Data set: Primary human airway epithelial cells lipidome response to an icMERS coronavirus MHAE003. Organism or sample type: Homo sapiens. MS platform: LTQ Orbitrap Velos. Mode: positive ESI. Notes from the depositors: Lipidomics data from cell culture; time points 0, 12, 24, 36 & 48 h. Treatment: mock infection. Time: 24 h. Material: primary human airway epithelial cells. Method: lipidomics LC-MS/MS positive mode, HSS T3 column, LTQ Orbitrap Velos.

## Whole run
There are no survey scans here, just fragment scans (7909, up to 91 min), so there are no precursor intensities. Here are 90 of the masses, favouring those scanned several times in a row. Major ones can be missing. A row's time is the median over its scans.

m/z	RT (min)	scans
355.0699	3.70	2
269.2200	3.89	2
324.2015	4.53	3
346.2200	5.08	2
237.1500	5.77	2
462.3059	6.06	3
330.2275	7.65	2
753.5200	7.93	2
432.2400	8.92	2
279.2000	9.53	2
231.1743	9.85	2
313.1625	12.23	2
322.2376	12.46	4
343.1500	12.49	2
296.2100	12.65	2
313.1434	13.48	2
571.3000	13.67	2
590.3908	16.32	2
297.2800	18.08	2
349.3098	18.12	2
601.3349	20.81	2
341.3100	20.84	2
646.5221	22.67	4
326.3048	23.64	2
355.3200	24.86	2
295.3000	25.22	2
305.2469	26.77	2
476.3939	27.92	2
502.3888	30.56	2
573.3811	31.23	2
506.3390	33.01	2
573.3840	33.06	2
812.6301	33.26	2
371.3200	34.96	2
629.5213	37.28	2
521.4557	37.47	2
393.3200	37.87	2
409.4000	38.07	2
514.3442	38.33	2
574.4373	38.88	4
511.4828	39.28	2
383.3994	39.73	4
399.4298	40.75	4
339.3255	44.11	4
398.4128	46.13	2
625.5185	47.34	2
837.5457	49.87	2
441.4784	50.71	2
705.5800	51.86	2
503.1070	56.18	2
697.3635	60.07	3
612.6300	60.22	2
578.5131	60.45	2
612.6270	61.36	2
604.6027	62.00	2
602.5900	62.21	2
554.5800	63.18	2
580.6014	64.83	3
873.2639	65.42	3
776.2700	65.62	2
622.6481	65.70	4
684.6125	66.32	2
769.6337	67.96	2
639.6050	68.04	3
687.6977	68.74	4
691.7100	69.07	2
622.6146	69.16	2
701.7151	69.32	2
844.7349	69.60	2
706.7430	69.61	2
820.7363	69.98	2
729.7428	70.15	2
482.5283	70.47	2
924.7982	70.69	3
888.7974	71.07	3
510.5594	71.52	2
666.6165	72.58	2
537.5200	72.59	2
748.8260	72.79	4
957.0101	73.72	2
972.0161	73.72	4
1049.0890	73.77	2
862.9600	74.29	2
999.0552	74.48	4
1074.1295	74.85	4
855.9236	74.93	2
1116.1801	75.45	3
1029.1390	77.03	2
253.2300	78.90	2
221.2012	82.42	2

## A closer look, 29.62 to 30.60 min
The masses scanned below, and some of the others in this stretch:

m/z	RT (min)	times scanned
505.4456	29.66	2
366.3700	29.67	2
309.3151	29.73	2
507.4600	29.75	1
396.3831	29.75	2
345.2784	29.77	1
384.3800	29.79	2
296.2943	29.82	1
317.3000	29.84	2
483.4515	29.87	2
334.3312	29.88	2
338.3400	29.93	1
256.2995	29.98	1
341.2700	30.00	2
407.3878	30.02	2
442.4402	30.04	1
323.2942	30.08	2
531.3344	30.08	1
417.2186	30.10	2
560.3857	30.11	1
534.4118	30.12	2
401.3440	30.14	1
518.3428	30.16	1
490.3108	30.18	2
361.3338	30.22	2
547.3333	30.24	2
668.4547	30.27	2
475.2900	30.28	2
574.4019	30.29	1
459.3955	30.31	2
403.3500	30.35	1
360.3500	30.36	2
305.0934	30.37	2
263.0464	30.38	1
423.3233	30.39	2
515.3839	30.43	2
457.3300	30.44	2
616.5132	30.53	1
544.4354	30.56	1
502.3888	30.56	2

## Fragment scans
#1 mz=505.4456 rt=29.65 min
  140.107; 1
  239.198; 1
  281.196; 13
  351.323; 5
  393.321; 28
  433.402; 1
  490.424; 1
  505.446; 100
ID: Ranked ion formulas (unconfirmed): C29H61O6+, score 0.46.

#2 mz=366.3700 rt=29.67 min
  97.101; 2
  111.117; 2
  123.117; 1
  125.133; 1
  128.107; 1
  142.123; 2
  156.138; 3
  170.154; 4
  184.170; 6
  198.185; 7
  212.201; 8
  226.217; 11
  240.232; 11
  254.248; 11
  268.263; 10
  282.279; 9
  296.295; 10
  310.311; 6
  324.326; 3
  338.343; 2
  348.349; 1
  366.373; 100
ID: A weak lead: FA 18:1 amide of hexylamine, C24H47NO, [M+H]+. Confidence 0.52.
Peak formulas, by exact mass: 97.101: C7H13+ | 111.117: C8H15+ | 123.117: C9H15+ | 125.133: C9H17+ | 128.107: C7H14NO+ | 142.123: C8H16NO+ | 156.138: C9H18NO+ | 170.154: C10H20NO+ loss of C14H28 | 184.170: C11H22NO+ loss of C13H26 | 198.185: C12H24NO+ loss of C12H24 | 212.201: C13H26NO+ loss of C11H22 | 226.217: C14H28NO+ loss of C10H20 | 240.232: C15H30NO+ loss of C9H18 | 254.248: C16H32NO+ loss of C8H16 | 268.263: C17H34NO+ loss of C7H14 | 282.279: C18H36NO+ loss of C6H12 | 296.295: C19H38NO+ loss of C5H10 | 310.311: C20H40NO+ loss of C4H8 | 324.326: C21H42NO+ loss of C3H6 | 338.343: C22H44NO+ loss of C2H4 | 366.373: C24H48NO+ (precursor)

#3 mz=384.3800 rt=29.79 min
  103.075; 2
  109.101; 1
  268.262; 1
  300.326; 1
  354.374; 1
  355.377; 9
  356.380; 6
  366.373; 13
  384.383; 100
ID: Ion formula probably C24H50NO2+.

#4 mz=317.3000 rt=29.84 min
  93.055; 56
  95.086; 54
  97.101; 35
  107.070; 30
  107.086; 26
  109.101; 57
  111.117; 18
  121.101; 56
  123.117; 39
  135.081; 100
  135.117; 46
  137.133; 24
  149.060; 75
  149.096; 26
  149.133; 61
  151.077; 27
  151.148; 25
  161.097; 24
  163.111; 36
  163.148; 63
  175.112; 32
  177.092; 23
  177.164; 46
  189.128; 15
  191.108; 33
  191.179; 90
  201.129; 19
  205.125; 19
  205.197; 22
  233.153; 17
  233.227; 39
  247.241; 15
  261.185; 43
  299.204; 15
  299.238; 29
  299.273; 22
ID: Fragments with one fitting formula: 111.117 C8H15+, 109.101 C8H13+, 107.086 C8H11+, 107.070 C4H11O3+, 97.101 C7H13+, 95.086 C7H11+, 93.055 C3H9O3+.

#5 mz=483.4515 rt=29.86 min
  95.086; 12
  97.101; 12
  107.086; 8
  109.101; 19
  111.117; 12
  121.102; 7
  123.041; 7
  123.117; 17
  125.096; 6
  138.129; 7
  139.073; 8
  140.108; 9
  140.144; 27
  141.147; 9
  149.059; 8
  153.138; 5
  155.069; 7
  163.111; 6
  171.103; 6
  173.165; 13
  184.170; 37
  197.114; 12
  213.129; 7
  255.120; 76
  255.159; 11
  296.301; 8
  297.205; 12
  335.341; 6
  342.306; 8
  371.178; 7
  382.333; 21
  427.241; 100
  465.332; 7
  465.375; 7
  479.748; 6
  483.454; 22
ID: Fragments with one fitting formula: 140.144 C9H18N+, 140.108 C8H14NO+, 138.129 C9H16N+, 123.117 C9H15+, 121.102 C9H13+, 111.117 C8H15+, 109.101 C8H13+, 107.086 C8H11+, 97.101 C7H13+, 95.086 C7H11+.

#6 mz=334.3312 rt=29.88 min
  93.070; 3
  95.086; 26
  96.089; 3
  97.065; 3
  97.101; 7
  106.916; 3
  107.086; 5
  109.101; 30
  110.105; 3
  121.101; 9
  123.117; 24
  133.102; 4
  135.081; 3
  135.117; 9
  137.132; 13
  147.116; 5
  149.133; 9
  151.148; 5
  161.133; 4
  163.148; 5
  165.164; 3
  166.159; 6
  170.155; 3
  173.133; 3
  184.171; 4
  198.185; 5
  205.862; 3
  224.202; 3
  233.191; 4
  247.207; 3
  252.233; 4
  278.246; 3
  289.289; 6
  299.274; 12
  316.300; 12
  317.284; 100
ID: Ion formula probably C19H44NO3+. This ion alone may not settle the call.

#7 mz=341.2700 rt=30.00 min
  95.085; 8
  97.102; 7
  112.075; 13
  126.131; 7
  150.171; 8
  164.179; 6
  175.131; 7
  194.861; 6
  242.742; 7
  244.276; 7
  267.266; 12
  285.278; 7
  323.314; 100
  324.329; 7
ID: Fragments with one fitting formula: 97.102 C7H13+, 95.085 C7H11+.

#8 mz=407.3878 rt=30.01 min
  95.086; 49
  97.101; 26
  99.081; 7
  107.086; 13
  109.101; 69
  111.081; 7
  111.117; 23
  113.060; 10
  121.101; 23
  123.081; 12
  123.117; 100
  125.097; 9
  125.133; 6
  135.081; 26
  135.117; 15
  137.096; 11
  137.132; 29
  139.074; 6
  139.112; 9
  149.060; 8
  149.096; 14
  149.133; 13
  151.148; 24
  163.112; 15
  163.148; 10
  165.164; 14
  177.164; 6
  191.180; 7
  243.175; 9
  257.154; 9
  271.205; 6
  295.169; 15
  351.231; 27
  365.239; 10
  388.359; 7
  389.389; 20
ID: Likely the lipid FA 27:2 (C27H50O2, [M+H]+). Confidence 0.71.
Peak formulas, by exact mass: 95.086: C7H11+ | 97.101: C7H13+ | 99.081: C6H11O+ | 107.086: C8H11+ | 109.101: C8H13+ | 111.081: C7H11O+ | 111.117: C8H15+ | 113.060: C6H9O2+ | 121.101: C9H13+ | 123.081: C8H11O+ | 123.117: C9H15+ | 125.097: C8H13O+ | 125.133: C9H17+ | 135.081: C9H11O+ | 135.117: C10H15+ | 137.096: C9H13O+ | 137.132: C10H17+ | 139.112: C9H15O+ | 149.096: C10H13O+ | 149.133: C11H17+ | 151.148: C11H19+ | 163.112: C11H15O+ | 163.148: C12H19+ | 165.164: C12H21+ | 177.164: C13H21+ | 191.180: C14H23+

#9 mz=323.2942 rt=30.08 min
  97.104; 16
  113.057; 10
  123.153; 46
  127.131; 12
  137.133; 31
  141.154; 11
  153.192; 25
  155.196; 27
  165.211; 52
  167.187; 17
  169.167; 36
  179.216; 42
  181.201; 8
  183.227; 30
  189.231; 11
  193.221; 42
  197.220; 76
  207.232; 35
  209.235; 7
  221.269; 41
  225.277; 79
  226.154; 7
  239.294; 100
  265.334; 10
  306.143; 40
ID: The ion is C21H39O2+. A better scan would help confirm this. Much of the strong signal is not assigned to this ion.

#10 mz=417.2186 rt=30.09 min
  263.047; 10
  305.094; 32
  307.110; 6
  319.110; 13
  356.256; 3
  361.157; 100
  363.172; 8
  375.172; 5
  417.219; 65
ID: Precursor loses C4H8 to 361.157. Ranked ion formulas (unconfirmed): C24H34O4P+, score 0.23.

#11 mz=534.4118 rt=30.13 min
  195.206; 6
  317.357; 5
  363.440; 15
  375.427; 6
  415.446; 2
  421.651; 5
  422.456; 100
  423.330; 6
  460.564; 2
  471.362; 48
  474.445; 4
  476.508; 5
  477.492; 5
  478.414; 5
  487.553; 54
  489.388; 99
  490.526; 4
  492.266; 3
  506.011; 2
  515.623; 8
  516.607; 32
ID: Ion formula probably C30H57NNaO5+. A better scan would help confirm this.

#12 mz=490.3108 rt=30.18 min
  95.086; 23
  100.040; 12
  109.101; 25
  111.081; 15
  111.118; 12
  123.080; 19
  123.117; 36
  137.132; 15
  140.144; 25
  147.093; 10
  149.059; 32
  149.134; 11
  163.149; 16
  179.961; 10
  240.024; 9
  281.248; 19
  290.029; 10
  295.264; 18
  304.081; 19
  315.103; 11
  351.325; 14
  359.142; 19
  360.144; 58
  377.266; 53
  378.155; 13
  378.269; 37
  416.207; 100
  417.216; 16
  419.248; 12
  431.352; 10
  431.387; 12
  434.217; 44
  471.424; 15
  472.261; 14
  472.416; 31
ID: Fragments with one fitting formula: 163.149 C12H19+, 140.144 C9H18N+, 123.117 C9H15+, 111.118 C8H15+, 109.101 C8H13+, 100.040 C4H6NO2+, 95.086 C7H11+.

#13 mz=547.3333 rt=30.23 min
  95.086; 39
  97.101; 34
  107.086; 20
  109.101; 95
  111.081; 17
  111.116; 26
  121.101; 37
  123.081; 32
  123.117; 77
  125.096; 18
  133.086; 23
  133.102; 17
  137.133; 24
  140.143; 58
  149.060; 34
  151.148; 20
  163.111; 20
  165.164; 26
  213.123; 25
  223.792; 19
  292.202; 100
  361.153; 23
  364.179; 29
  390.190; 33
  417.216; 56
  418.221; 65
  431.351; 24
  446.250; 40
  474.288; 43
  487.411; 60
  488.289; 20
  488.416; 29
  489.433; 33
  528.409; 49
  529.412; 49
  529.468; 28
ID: Fragments with one fitting formula: 165.164 C12H21+, 151.148 C11H19+, 140.143 C9H18N+, 137.133 C10H17+, 133.102 C10H13+, 123.117 C9H15+, 121.101 C9H13+, 111.116 C8H15+, 111.081 C7H11O+, 109.101 C8H13+, 107.086 C8H11+, 97.101 C7H13+, 95.086 C7H11+.

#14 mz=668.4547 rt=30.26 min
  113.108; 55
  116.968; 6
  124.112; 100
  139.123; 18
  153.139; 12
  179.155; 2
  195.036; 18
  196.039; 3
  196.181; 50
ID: Fragments with one fitting formula: 153.139 C9H17N2+, 139.123 C8H15N2+, 124.112 C8H14N+, 113.108 C6H13N2+.

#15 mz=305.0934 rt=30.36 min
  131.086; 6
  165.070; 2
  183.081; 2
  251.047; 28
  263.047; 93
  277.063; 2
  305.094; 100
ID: Precursor loses C3H6 to 263.047. Ranked ion formulas (unconfirmed): C16H18O4P+, score 0.64; C17H18ClO3+, score 0.25. Top candidate: [M+H]+ of C16H17O4P. Under C16H18O4P+: fragments: 263.047 C13H12O4P+, 251.047 C12H12O4P+, 131.086 C10H11+.

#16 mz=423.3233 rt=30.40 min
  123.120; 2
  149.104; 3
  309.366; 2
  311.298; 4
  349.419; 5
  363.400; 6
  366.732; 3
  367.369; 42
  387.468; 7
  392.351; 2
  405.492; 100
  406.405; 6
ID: The ion is C27H44NaO2+. This ion alone may not settle the call. Much of the strong signal is not assigned to this ion.

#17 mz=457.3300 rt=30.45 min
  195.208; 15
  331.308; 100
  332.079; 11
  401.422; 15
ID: Ion formula probably C29H45O4+. A better scan would help confirm this. Much of the strong signal is not assigned to this ion.

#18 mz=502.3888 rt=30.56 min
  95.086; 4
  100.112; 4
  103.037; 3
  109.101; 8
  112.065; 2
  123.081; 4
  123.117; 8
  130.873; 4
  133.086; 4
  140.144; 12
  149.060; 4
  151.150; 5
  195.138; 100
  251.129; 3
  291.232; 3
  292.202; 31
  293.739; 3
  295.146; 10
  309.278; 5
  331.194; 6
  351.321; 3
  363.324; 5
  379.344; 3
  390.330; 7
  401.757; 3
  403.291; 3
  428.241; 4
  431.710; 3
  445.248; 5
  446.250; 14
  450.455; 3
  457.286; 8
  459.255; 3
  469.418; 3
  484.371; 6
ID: Fragments with one fitting formula: 140.144 C9H18N+, 123.117 C9H15+, 109.101 C8H13+. Ranked ion formulas (unconfirmed): C31H52NO4+, score 0.38.

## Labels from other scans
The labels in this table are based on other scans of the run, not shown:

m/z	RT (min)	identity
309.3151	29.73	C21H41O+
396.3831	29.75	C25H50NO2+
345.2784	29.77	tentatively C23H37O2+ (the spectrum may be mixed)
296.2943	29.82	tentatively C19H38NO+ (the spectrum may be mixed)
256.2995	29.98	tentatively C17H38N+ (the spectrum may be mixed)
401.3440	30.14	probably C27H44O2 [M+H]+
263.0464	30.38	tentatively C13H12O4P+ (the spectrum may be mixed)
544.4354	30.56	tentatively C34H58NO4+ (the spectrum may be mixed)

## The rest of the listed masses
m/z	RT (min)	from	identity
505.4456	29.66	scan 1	unlabelled
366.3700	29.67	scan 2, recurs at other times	tentatively FA 18:1 amide of hexylamine, C24H47NO [M+H]+, usually a lab contaminant (perhaps background, or a peak's tail)
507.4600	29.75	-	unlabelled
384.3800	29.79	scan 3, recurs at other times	tentatively C24H50NO2+ (perhaps background, or a peak's tail)
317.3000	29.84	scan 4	unlabelled
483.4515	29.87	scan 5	unlabelled
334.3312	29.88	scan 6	tentatively C19H44NO3+
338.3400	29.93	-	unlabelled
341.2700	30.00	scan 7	unlabelled
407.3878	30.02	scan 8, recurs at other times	likely FA 27:2, C27H50O2 [M+H]+ (perhaps background, or a peak's tail)
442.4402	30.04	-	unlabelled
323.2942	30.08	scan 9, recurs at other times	probably C21H39O2+ (the spectrum may be mixed) (perhaps background, or a peak's tail)
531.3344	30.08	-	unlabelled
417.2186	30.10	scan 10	unlabelled
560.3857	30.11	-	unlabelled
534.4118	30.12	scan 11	tentatively C30H57NNaO5+
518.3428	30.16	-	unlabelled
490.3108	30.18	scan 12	unlabelled
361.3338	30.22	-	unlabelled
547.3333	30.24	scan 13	unlabelled
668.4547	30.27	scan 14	unlabelled
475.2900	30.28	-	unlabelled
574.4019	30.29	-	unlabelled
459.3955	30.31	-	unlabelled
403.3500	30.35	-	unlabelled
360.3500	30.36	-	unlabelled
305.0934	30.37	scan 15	unlabelled
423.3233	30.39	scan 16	probably C27H44NaO2+ (the spectrum may be mixed)
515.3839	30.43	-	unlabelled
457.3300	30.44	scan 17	tentatively C29H45O4+ (the spectrum may be mixed)
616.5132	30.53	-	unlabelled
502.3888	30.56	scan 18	unlabelled